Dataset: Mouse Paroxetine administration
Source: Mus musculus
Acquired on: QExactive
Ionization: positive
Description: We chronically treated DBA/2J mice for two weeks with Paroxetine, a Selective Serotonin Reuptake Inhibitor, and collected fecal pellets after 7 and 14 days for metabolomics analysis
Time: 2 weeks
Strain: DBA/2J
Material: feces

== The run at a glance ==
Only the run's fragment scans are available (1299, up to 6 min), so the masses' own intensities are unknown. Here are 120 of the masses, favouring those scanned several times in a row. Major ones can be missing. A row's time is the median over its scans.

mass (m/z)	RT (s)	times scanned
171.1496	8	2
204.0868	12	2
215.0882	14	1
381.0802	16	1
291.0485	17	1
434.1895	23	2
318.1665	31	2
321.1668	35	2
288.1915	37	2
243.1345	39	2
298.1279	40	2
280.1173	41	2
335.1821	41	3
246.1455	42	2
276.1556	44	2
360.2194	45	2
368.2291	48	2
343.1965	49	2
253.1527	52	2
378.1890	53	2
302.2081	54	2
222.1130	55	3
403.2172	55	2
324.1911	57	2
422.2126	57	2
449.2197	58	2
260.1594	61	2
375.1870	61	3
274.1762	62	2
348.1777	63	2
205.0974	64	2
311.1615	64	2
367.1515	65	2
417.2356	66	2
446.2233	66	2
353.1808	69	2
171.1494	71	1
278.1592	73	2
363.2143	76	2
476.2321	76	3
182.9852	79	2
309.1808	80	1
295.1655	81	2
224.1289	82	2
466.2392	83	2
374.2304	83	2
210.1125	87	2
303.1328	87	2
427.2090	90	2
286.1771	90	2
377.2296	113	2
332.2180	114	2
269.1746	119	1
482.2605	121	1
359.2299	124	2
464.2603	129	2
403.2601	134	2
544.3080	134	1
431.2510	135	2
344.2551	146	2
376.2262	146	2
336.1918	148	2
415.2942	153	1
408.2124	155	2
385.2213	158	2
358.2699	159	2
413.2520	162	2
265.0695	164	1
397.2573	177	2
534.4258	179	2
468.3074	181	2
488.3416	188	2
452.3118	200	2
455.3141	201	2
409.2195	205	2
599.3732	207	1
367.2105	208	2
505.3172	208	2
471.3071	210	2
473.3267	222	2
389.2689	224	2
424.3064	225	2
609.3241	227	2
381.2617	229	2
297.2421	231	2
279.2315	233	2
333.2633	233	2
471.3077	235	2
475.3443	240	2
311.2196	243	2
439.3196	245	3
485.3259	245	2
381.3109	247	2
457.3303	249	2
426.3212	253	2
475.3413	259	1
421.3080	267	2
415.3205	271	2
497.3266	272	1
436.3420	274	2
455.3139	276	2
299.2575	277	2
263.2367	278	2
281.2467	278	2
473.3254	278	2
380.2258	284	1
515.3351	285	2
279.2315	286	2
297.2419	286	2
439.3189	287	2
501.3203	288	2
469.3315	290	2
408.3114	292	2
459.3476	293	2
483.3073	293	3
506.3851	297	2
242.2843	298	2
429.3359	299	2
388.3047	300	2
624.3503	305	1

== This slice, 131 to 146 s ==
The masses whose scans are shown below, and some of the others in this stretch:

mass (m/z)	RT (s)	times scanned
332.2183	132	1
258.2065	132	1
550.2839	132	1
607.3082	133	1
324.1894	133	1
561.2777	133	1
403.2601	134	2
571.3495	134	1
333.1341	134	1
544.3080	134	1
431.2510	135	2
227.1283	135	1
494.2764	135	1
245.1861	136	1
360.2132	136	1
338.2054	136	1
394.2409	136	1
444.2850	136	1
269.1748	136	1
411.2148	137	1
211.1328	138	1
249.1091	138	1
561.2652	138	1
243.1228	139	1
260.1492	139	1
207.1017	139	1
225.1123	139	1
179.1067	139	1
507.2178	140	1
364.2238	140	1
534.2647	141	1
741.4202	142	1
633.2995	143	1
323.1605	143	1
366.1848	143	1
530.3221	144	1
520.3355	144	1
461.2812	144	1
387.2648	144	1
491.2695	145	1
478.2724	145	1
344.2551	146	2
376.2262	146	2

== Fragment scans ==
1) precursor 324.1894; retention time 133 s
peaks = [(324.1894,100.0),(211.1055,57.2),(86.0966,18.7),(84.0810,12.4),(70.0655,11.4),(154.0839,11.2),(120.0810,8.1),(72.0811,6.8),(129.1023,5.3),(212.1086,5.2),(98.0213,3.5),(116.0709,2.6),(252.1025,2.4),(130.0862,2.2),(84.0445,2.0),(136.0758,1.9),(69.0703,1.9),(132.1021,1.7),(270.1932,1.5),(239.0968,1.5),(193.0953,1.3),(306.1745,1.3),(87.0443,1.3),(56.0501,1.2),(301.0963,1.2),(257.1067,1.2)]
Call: C14H27N3NaO4+; most likely C14H27N3O4 as [M+Na]+. No structure assigned.
Peaks: 70.0655: C4H8N+ | 72.0811: C4H10N+ | 84.0810: C5H10N+ | 86.0966: C5H12N+ | 98.0213: C2H5NNaO2+ | 116.0709: C5H10NO2+ | 154.0839: C6H13NNaO2+ | 211.1055: C8H16N2NaO3+ | 324.1894: C14H27N3NaO4+ precursor

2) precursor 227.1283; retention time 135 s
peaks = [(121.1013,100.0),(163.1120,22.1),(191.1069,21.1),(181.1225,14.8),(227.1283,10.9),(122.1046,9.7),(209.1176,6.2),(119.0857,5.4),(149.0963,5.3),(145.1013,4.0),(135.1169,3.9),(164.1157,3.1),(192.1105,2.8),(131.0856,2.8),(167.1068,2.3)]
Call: C12H19O4+; most likely C12H18O4 as [M+H]+. No structure assigned.
Peaks: 119.0857: C9H11+ | 121.1013: C9H13+ | 145.1013: C11H13+ | 149.0963: C10H13O+ (loss of C2H6O3) | 163.1120: C11H15O+ (loss of CH2O2 + H2O) | 181.1225: C11H17O2+ (loss of CH2O2) | 191.1069: C12H15O2+ (loss of 2 H2O) | 209.1176: C12H17O3+ (loss of H2O) | 227.1283: C12H19O4+ precursor
Chance of each structure for C12H18O4 [M+H]+: O=C(O)CC1CCC2C(CC(=O)O)CCC12 (0.12) | 2-[3-(carboxymethyl)-2-bicyclo[2.2.2]octanyl]acetic acid, O=C(O)CC1C2CCC(CC2)C1CC(=O)O (0.06) | something else (0.82)

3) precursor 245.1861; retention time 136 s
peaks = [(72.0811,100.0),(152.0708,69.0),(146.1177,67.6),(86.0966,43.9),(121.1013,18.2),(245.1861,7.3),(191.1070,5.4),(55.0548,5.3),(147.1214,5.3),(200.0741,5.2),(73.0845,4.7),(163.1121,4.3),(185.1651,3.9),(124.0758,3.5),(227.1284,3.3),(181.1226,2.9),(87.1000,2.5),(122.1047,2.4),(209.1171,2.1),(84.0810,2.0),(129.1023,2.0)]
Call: C12H25N2O3+; most likely C12H24N2O3 as [M+H]+. No structure assigned. Class: Carboxylic acids and derivatives.
Peaks: 55.0548: C4H7+ | 72.0811: C4H10N+ | 86.0966: C5H12N+ | 121.1013: C9H13+ | 146.1177: C7H16NO2+ (loss of C5H9NO) | 163.1121: C11H15O+ | 245.1861: C12H25N2O3+ precursor
Chance of each structure for C12H24N2O3 [M+H]+: COC(=O)C(CC(C)C)NC(=O)C(N)C(C)C (0.11) | something else (0.89)

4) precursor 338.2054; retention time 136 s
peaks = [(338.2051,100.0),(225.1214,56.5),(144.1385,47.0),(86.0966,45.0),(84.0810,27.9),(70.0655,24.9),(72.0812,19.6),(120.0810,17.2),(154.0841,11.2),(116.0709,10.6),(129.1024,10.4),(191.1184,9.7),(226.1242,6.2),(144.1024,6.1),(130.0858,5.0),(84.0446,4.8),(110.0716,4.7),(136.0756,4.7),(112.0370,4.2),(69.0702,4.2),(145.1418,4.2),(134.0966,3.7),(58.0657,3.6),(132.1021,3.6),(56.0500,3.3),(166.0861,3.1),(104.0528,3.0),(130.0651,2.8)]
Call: C15H29N3NaO4+; most likely C15H29N3O4 as [M+Na]+. No structure assigned.
Peaks: 56.0500: C3H6N+ | 58.0657: C3H8N+ | 69.0702: C5H9+ | 70.0655: C4H8N+ | 72.0812: C4H10N+ | 84.0446: C4H6NO+ | 84.0810: C5H10N+ | 86.0966: C5H12N+ | 110.0716: C5H8N3+ | 112.0370: C3H7NNaO2+ | 116.0709: C5H10NO2+ | 130.0651: C9H8N+ | 132.1021: C6H14NO2+ | 134.0966: C9H12N+ | 136.0756: C8H10NO+ | 144.1024: C7H14NO2+ | 144.1385: C8H18NO+ | 154.0841: C6H13NNaO2+ | 166.0861: C9H12NO2+ | 225.1214: C9H18N2NaO3+ | 338.2051: C15H29N3NaO4+ precursor

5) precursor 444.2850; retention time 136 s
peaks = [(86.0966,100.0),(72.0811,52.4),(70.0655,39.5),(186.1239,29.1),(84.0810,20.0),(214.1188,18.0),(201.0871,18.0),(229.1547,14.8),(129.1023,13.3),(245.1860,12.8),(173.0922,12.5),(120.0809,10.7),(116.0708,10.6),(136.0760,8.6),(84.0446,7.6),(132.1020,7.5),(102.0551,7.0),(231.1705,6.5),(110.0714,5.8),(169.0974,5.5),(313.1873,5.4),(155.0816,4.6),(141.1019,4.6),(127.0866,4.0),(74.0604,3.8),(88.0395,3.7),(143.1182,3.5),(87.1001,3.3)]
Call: C20H38N5O6+; most likely C20H37N5O6 as [M+H]+. No structure assigned.
Peaks: 70.0655: C4H8N+ | 72.0811: C4H10N+ | 84.0446: C4H6NO+ | 84.0810: C5H10N+ | 86.0966: C5H12N+ | 102.0551: C4H8NO2+ | 110.0714: C5H8N3+ | 116.0708: C5H10NO2+ | 132.1020: C6H14NO2+ | 136.0760: C8H10NO+ | 141.1019: C7H13N2O+ | 155.0816: C7H11N2O2+ | 169.0974: C8H13N2O2+ | 173.0922: C7H13N2O3+ | 186.1239: C8H16N3O2+ | 201.0871: C8H13N2O4+ | 214.1188: C9H16N3O3+ | 229.1547: C11H21N2O3+ | 231.1705: C11H23N2O3+ | 245.1860: C12H25N2O3+ | 313.1873: C14H25N4O4+

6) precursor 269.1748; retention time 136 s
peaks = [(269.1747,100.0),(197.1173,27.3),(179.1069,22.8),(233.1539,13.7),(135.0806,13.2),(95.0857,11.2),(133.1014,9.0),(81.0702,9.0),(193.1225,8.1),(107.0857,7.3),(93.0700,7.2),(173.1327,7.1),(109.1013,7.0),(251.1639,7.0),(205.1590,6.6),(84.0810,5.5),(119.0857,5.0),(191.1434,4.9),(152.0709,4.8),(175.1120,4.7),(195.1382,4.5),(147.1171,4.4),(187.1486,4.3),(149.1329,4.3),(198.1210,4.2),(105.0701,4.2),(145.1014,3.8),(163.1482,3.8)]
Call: Formula only (level 4): C15H24O4, [M+H]+.
Peaks: 81.0702: C6H9+ | 93.0700: C7H9+ | 95.0857: C7H11+ | 105.0701: C8H9+ | 107.0857: C8H11+ | 109.1013: C8H13+ | 119.0857: C9H11+ | 133.1014: C10H13+ | 135.0806: C9H11O+ | 145.1014: C11H13+ | 147.1171: C11H15+ | 149.1329: C11H17+ | 163.1482: C12H19+ | 173.1327: C13H17+ | 175.1120: C12H15O+ | 179.1069: C11H15O2+ (loss of C4H10O2) | 187.1486: C14H19+ | 191.1434: C13H19O+ (loss of C2H6O3) | 193.1225: C12H17O2+ (loss of C3H8O2) | 195.1382: C12H19O2+ (loss of C3H6O2) | 197.1173: C11H17O3+ (loss of C4H8O) | 205.1590: C14H21O+ (loss of CH2O2 + H2O) | 233.1539: C15H21O2+ (loss of 2 H2O) | 251.1639: C15H23O3+ (loss of H2O) | 269.1747: C15H25O4+ precursor

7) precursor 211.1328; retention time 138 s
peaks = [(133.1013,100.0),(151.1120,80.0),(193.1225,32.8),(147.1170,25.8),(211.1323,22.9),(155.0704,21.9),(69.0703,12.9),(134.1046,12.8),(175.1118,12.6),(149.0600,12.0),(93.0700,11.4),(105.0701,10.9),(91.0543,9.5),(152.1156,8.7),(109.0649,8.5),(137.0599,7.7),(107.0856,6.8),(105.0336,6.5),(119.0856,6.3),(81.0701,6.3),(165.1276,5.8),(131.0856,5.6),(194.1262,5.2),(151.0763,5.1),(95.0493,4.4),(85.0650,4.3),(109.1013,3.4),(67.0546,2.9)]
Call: C12H18O3, seen as [M+H]+. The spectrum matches Jasmonic acid, C(C)C=CCC1C(=O)CCC1CC(=O)O (MSI level 2).
Peaks: 67.0546: C5H7+ | 69.0703: C5H9+ (*CC=CCC) | 81.0701: C6H9+ | 85.0650: C5H9O+ | 91.0543: C7H7+ | 93.0700: C7H9+ | 95.0493: C6H7O+ | 105.0701: C8H9+ | 107.0856: C8H11+ | 109.0649: C7H9O+ | 109.1013: C8H13+ | 119.0856: C9H11+ (loss of C3H8O3) | 131.0856: C10H11+ | 133.1013: C10H13+ (loss of C2H6O3) | 137.0599: C8H9O2+ (loss of C4H10O) | 147.1170: C11H15+ (loss of CH2O2 + H2O) | 151.0763: C9H11O2+ (loss of C3H8O) | 151.1120: C10H15O+ (*C1CCC(=O)C1CC=CCC) | 155.0704: C8H11O3+ (*CC1C(=O)CCC1CC(=O)O) | 165.1276: C11H17O+ (loss of CH2O2) | 175.1118: C12H15O+ (loss of 2 H2O) | 193.1225: C12H17O2+ (loss of H2O) | 211.1323: C12H19O3+ precursor

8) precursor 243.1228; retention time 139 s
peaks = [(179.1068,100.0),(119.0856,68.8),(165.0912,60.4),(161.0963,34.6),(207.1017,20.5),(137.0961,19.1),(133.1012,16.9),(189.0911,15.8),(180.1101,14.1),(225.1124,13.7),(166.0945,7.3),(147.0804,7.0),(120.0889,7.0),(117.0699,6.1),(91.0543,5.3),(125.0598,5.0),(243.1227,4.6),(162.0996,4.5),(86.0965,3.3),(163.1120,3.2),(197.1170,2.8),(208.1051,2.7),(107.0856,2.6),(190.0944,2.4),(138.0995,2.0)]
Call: Ion formula C12H19O5+; adduct and structure open.
Peaks: 91.0543: C7H7+ | 117.0699: C9H9+ | 119.0856: C9H11+ | 125.0598: C7H9O2+ | 133.1012: C10H13+ | 137.0961: C9H13O+ | 147.0804: C10H11O+ | 161.0963: C11H13O+ | 165.0912: C10H13O2+ (loss of C2H6O3) | 179.1068: C11H15O2+ (loss of CH2O2 + H2O) | 189.0911: C12H13O2+ (loss of 3 H2O) | 207.1017: C12H15O3+ (loss of 2 H2O) | 225.1124: C12H17O4+ (loss of H2O) | 243.1227: C12H19O5+ precursor

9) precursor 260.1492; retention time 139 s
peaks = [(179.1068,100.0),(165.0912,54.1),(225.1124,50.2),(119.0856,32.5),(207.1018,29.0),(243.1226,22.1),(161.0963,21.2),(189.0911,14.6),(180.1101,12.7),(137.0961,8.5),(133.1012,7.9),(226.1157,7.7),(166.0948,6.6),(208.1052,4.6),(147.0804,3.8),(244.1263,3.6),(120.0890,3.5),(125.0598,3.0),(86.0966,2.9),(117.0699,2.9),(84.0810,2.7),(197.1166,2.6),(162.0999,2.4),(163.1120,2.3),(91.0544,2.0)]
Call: C12H22NO5+; most likely C12H18O5 as [M+NH4]+. No structure assigned.
Peaks: 119.0856: C9H11+ | 133.1012: C10H13+ | 137.0961: C9H13O+ | 161.0963: C11H13O+ | 165.0912: C10H13O2+ | 179.1068: C11H15O2+ | 189.0911: C12H13O2+ | 207.1018: C12H15O3+ (loss of 2 H2O + NH3) | 225.1124: C12H17O4+ (loss of H2O + NH3) | 243.1226: C12H19O5+ (loss of NH3)

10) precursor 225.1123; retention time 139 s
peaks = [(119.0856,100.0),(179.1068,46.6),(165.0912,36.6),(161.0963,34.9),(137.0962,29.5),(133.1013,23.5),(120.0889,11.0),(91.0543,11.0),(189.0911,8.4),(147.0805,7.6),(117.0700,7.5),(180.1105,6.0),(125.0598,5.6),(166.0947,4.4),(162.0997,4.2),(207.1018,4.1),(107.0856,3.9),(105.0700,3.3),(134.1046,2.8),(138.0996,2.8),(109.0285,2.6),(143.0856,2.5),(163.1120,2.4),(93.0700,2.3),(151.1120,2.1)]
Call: Elutes with scan 9, and together they fit one molecule, C12H18O5, as [M+NH4]+ there and [M+H-H2O]+ here. So this ion is probably C12H17O4+.
Peaks: 91.0543: C7H7+ | 117.0700: C9H9+ | 119.0856: C9H11+ | 125.0598: C7H9O2+ | 133.1013: C10H13+ (loss of C2H4O4) | 137.0962: C9H13O+ (loss of C3H4O3) | 147.0805: C10H11O+ (loss of C2H6O3) | 161.0963: C11H13O+ (loss of CH2O2 + H2O) | 165.0912: C10H13O2+ (loss of C2H4O2) | 179.1068: C11H15O2+ (loss of CH2O2) | 189.0911: C12H13O2+ (loss of 2 H2O) | 207.1018: C12H15O3+ (loss of H2O)

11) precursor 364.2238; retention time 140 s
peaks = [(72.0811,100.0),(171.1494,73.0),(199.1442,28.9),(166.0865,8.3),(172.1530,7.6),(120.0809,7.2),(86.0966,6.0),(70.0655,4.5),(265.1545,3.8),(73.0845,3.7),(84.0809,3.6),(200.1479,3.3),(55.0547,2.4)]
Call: Likely Val-Val-Phe, CC(C)C(N)C(=O)NC(C(=O)NC(Cc1ccccc1)C(=O)O)C(C)C or a close isomer (C19H29N3O4, [M+H]+). Class: Polypeptides.
Peaks: 70.0655: C4H8N+ | 72.0811: C4H10N+ | 86.0966: C5H12N+ | 166.0865: C9H12NO2+ | 171.1494: C9H19N2O+ | 199.1442: C10H19N2O2+

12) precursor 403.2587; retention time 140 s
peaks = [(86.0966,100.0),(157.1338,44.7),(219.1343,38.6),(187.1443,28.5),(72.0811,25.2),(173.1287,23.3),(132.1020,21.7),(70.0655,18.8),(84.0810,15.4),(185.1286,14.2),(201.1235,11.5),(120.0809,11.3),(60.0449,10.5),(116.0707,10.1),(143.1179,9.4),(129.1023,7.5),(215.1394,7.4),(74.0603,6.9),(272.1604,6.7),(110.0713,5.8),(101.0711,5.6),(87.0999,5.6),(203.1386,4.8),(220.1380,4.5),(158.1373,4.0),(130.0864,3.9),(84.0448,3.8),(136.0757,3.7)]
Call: C18H35N4O6+; most likely C18H34N4O6 as [M+H]+. No structure assigned. Class: Polypeptides.
Peaks: 60.0449: C2H6NO+ | 70.0655: C4H8N+ | 72.0811: C4H10N+ | 74.0603: C3H8NO+ | 84.0810: C5H10N+ | 86.0966: C5H12N+ | 101.0711: C4H9N2O+ | 110.0713: C5H8N3+ | 116.0707: C5H10NO2+ | 132.1020: C6H14NO2+ | 143.1179: C7H15N2O+ | 157.1338: C8H17N2O+ | 173.1287: C8H17N2O2+ | 185.1286: C9H17N2O2+ | 187.1443: C9H19N2O2+ | 201.1235: C9H17N2O3+ | 203.1386: C9H19N2O3+ | 215.1394: C10H19N2O3+ | 219.1343: C9H19N2O4+ | 272.1604: C12H22N3O4+

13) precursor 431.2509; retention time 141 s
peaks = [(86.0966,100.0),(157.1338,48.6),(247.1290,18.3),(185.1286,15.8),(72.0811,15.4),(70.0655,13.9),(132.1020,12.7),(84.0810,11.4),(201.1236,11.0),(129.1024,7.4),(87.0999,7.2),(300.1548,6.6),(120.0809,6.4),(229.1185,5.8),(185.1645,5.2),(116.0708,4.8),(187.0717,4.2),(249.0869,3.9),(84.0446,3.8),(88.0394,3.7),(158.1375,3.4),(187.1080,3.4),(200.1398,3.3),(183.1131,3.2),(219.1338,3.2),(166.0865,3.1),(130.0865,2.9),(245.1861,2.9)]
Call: C19H35N4O7+; most likely C19H34N4O7 as [M+H]+. No structure assigned.
Peaks: 70.0655: C4H8N+ | 72.0811: C4H10N+ | 84.0810: C5H10N+ | 86.0966: C5H12N+ | 116.0708: C5H10NO2+ | 132.1020: C6H14NO2+ | 157.1338: C8H17N2O+ | 185.1286: C9H17N2O2+ | 185.1645: C10H21N2O+ | 187.0717: C7H11N2O4+ | 201.1236: C9H17N2O3+ | 229.1185: C10H17N2O4+ | 247.1290: C10H19N2O5+ | 300.1548: C13H22N3O5+

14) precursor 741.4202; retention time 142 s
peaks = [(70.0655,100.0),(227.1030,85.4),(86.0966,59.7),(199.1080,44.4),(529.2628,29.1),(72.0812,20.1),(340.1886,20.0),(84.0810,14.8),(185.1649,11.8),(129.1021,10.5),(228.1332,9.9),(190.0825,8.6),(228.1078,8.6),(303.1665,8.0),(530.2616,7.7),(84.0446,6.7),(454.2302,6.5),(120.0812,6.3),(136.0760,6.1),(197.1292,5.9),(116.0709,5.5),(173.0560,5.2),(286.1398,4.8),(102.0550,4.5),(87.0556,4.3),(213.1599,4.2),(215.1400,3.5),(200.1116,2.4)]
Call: C33H57N8O11+; most likely C33H56N8O11 as [M+H]+. No structure assigned. Class: Polypeptides.
Peaks: 70.0655: C4H8N+ | 72.0812: C4H10N+ | 84.0446: C4H6NO+ | 84.0810: C5H10N+ | 86.0966: C5H12N+ | 87.0556: C3H7N2O+ | 102.0550: C4H8NO2+ | 116.0709: C5H10NO2+ | 136.0760: C8H10NO+ | 173.0560: C6H9N2O4+ | 185.1649: C10H21N2O+ | 197.1292: C10H17N2O2+ | 199.1080: C9H15N2O3+ | 213.1599: C11H21N2O2+ | 530.2616: C25H40NO11+

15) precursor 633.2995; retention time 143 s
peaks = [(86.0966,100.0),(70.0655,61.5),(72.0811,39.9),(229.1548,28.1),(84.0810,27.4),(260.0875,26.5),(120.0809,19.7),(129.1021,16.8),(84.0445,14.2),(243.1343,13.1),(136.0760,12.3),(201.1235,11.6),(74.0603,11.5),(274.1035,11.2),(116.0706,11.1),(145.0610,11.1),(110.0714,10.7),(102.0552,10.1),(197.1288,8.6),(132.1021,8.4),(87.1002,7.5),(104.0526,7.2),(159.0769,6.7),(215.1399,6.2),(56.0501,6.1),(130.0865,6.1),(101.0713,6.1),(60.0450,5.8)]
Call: Small ions: 116.0706 C5H10NO2+, 102.0552 C4H8NO2+, 101.0713 C4H9N2O+, 86.0966 C5H12N+, 84.0810 C5H10N+, 84.0445 C4H6NO+, 74.0603 C3H8NO+, 72.0811 C4H10N+, 70.0655 C4H8N+, 60.0450 C2H6NO+, 56.0501 C3H6N+. Commonly read as 86.0966 (leucine or isoleucine immonium), 84.0810 (lysine or pipecolate immonium), 70.0655 (proline immonium), though other structures fit.

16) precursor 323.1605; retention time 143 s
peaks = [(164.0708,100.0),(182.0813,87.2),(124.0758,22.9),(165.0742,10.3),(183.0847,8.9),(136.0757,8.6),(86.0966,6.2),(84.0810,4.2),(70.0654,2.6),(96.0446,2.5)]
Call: Ion formula probably C16H23N2O5+.
Peaks: 84.0810: C5H10N+ | 86.0966: C5H12N+ | 124.0758: C7H10NO+ | 136.0757: C8H10NO+ | 164.0708: C9H10NO2+ | 182.0813: C9H12NO3+

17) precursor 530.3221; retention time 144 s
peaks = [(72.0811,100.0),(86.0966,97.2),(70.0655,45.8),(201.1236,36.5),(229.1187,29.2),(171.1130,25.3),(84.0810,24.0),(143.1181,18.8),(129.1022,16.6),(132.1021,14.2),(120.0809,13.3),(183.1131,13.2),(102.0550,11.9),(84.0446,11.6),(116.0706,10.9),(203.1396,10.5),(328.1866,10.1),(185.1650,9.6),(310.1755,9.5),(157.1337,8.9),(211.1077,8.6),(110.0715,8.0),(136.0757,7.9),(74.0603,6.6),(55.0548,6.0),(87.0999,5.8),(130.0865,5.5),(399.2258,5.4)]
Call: C24H44N5O8+; most likely C24H43N5O8 as [M+H]+. No structure assigned. This scan alone may not settle the call.
Peaks: 55.0548: C4H7+ | 70.0655: C4H8N+ | 72.0811: C4H10N+ | 74.0603: C3H8NO+ | 84.0446: C4H6NO+ | 84.0810: C5H10N+ | 86.0966: C5H12N+ | 102.0550: C4H8NO2+ | 110.0715: C5H8N3+ | 116.0706: C5H10NO2+ | 132.1021: C6H14NO2+ | 136.0757: C8H10NO+ | 143.1181: C7H15N2O+ | 157.1337: C8H17N2O+ | 171.1130: C8H15N2O2+ | 183.1131: C9H15N2O2+ | 185.1650: C10H21N2O+ | 201.1236: C9H17N2O3+ | 203.1396: C9H19N2O3+ | 211.1077: C10H15N2O3+ | 229.1187: C10H17N2O4+ | 310.1755: C15H24N3O4+ | 328.1866: C15H26N3O5+

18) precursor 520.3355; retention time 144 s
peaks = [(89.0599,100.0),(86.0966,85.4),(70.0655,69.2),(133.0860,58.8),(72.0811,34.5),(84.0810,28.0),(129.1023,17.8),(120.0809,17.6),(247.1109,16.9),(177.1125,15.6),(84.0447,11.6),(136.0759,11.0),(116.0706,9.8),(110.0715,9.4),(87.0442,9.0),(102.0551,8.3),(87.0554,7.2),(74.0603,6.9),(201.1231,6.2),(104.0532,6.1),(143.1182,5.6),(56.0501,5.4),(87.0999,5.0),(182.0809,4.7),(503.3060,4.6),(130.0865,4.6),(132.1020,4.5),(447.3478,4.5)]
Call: Ion formula probably C22H50NO12+. Class: Organooxygen compounds.
Peaks: 87.0442: C4H7O2+ | 89.0599: C4H9O2+ | 133.0860: C6H13O3+ | 177.1125: C8H17O4+ | 182.0809: C9H12NO3+ | 247.1109: C18H15O+ | 503.3060: C22H47O12+ (loss of NH3)

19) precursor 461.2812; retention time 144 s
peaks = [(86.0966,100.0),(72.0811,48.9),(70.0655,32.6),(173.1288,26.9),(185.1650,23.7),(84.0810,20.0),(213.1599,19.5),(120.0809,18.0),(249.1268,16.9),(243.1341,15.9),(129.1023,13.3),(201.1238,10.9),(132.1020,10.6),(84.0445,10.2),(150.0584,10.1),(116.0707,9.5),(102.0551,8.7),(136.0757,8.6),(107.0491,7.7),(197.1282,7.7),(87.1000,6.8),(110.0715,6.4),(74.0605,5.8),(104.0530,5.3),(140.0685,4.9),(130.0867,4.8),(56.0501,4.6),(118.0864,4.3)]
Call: Ion formula C21H41N4O5S+; adduct and structure open.
Peaks: 56.0501: C3H6N+ | 70.0655: C4H8N+ | 72.0811: C4H10N+ | 74.0605: C3H8NO+ | 84.0445: C4H6NO+ | 84.0810: C5H10N+ | 86.0966: C5H12N+ | 102.0551: C4H8NO2+ | 104.0530: C4H10NS+ | 107.0491: C7H7O+ | 110.0715: C5H8N3+ | 116.0707: C5H10NO2+ | 118.0864: C5H12NO2+ | 132.1020: C6H14NO2+ | 136.0757: C8H10NO+ | 150.0584: C5H12NO2S+ | 173.1288: C8H17N2O2+ | 185.1650: C10H21N2O+ | 197.1282: C10H17N2O2+ | 201.1238: C9H17N2O3+ | 213.1599: C11H21N2O2+ | 243.1341: C11H19N2O4+

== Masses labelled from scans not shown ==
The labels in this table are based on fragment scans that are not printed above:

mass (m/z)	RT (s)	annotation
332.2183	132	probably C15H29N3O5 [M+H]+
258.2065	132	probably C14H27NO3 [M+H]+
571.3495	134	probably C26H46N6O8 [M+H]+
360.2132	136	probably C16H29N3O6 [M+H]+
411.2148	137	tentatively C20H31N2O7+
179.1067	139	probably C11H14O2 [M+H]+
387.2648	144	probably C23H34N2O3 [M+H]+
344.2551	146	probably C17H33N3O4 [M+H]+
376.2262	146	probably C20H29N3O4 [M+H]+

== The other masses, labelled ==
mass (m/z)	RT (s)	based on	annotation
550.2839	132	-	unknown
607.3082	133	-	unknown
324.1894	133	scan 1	probably C14H27N3O4 [M+Na]+
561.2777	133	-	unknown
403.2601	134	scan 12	probably C18H34N4O6 [M+H]+
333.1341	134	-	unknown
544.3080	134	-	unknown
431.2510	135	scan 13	probably C19H34N4O7 [M+H]+
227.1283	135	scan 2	probably C12H18O4 [M+H]+
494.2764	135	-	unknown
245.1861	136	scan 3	probably C12H24N2O3 [M+H]+
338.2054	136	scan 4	probably C15H29N3O4 [M+Na]+
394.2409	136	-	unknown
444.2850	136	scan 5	probably C20H37N5O6 [M+H]+
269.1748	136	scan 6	probably C15H24O4 [M+H]+
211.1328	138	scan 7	putatively Jasmonic acid, C12H18O3 [M+H]+
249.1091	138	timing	probably [M+Na]+ of the molecule that gives 227.1283 (C12H18O4)
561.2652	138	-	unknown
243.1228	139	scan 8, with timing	probably [M+H]+ of the molecule that gives 260.1492 (C12H18O5)
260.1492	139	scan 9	probably C12H18O5 [M+NH4]+
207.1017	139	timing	probably [M+H-2H2O]+ of the molecule that gives 260.1492 (C12H18O5)
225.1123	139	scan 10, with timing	probably [M+H-H2O]+ of the molecule that gives 260.1492 (C12H18O5)
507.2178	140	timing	probably [2M+Na]+ of the molecule that gives 260.1492 (C12H18O5)
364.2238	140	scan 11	likely Val-Val-Phe or an isomer, C19H29N3O4 [M+H]+
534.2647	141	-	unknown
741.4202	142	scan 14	probably C33H56N8O11 [M+H]+
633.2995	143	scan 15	unknown
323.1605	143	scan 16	tentatively C16H23N2O5+
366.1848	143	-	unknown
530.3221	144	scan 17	probably C24H43N5O8 [M+H]+
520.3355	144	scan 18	tentatively C22H50NO12+
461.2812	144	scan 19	C21H41N4O5S+
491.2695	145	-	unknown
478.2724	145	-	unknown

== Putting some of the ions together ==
- At 135 s, 2 masses probably come from one molecule, C12H18O4: 227.1283 [M+H]+ and 249.1091 [M+Na]+.
- At 139 s, 5 masses probably come from one molecule, C12H18O5: 260.1492 [M+NH4]+, 243.1228 [M+H]+, 225.1123 [M+H-H2O]+, 207.1017 [M+H-2H2O]+ and 507.2178 [2M+Na]+.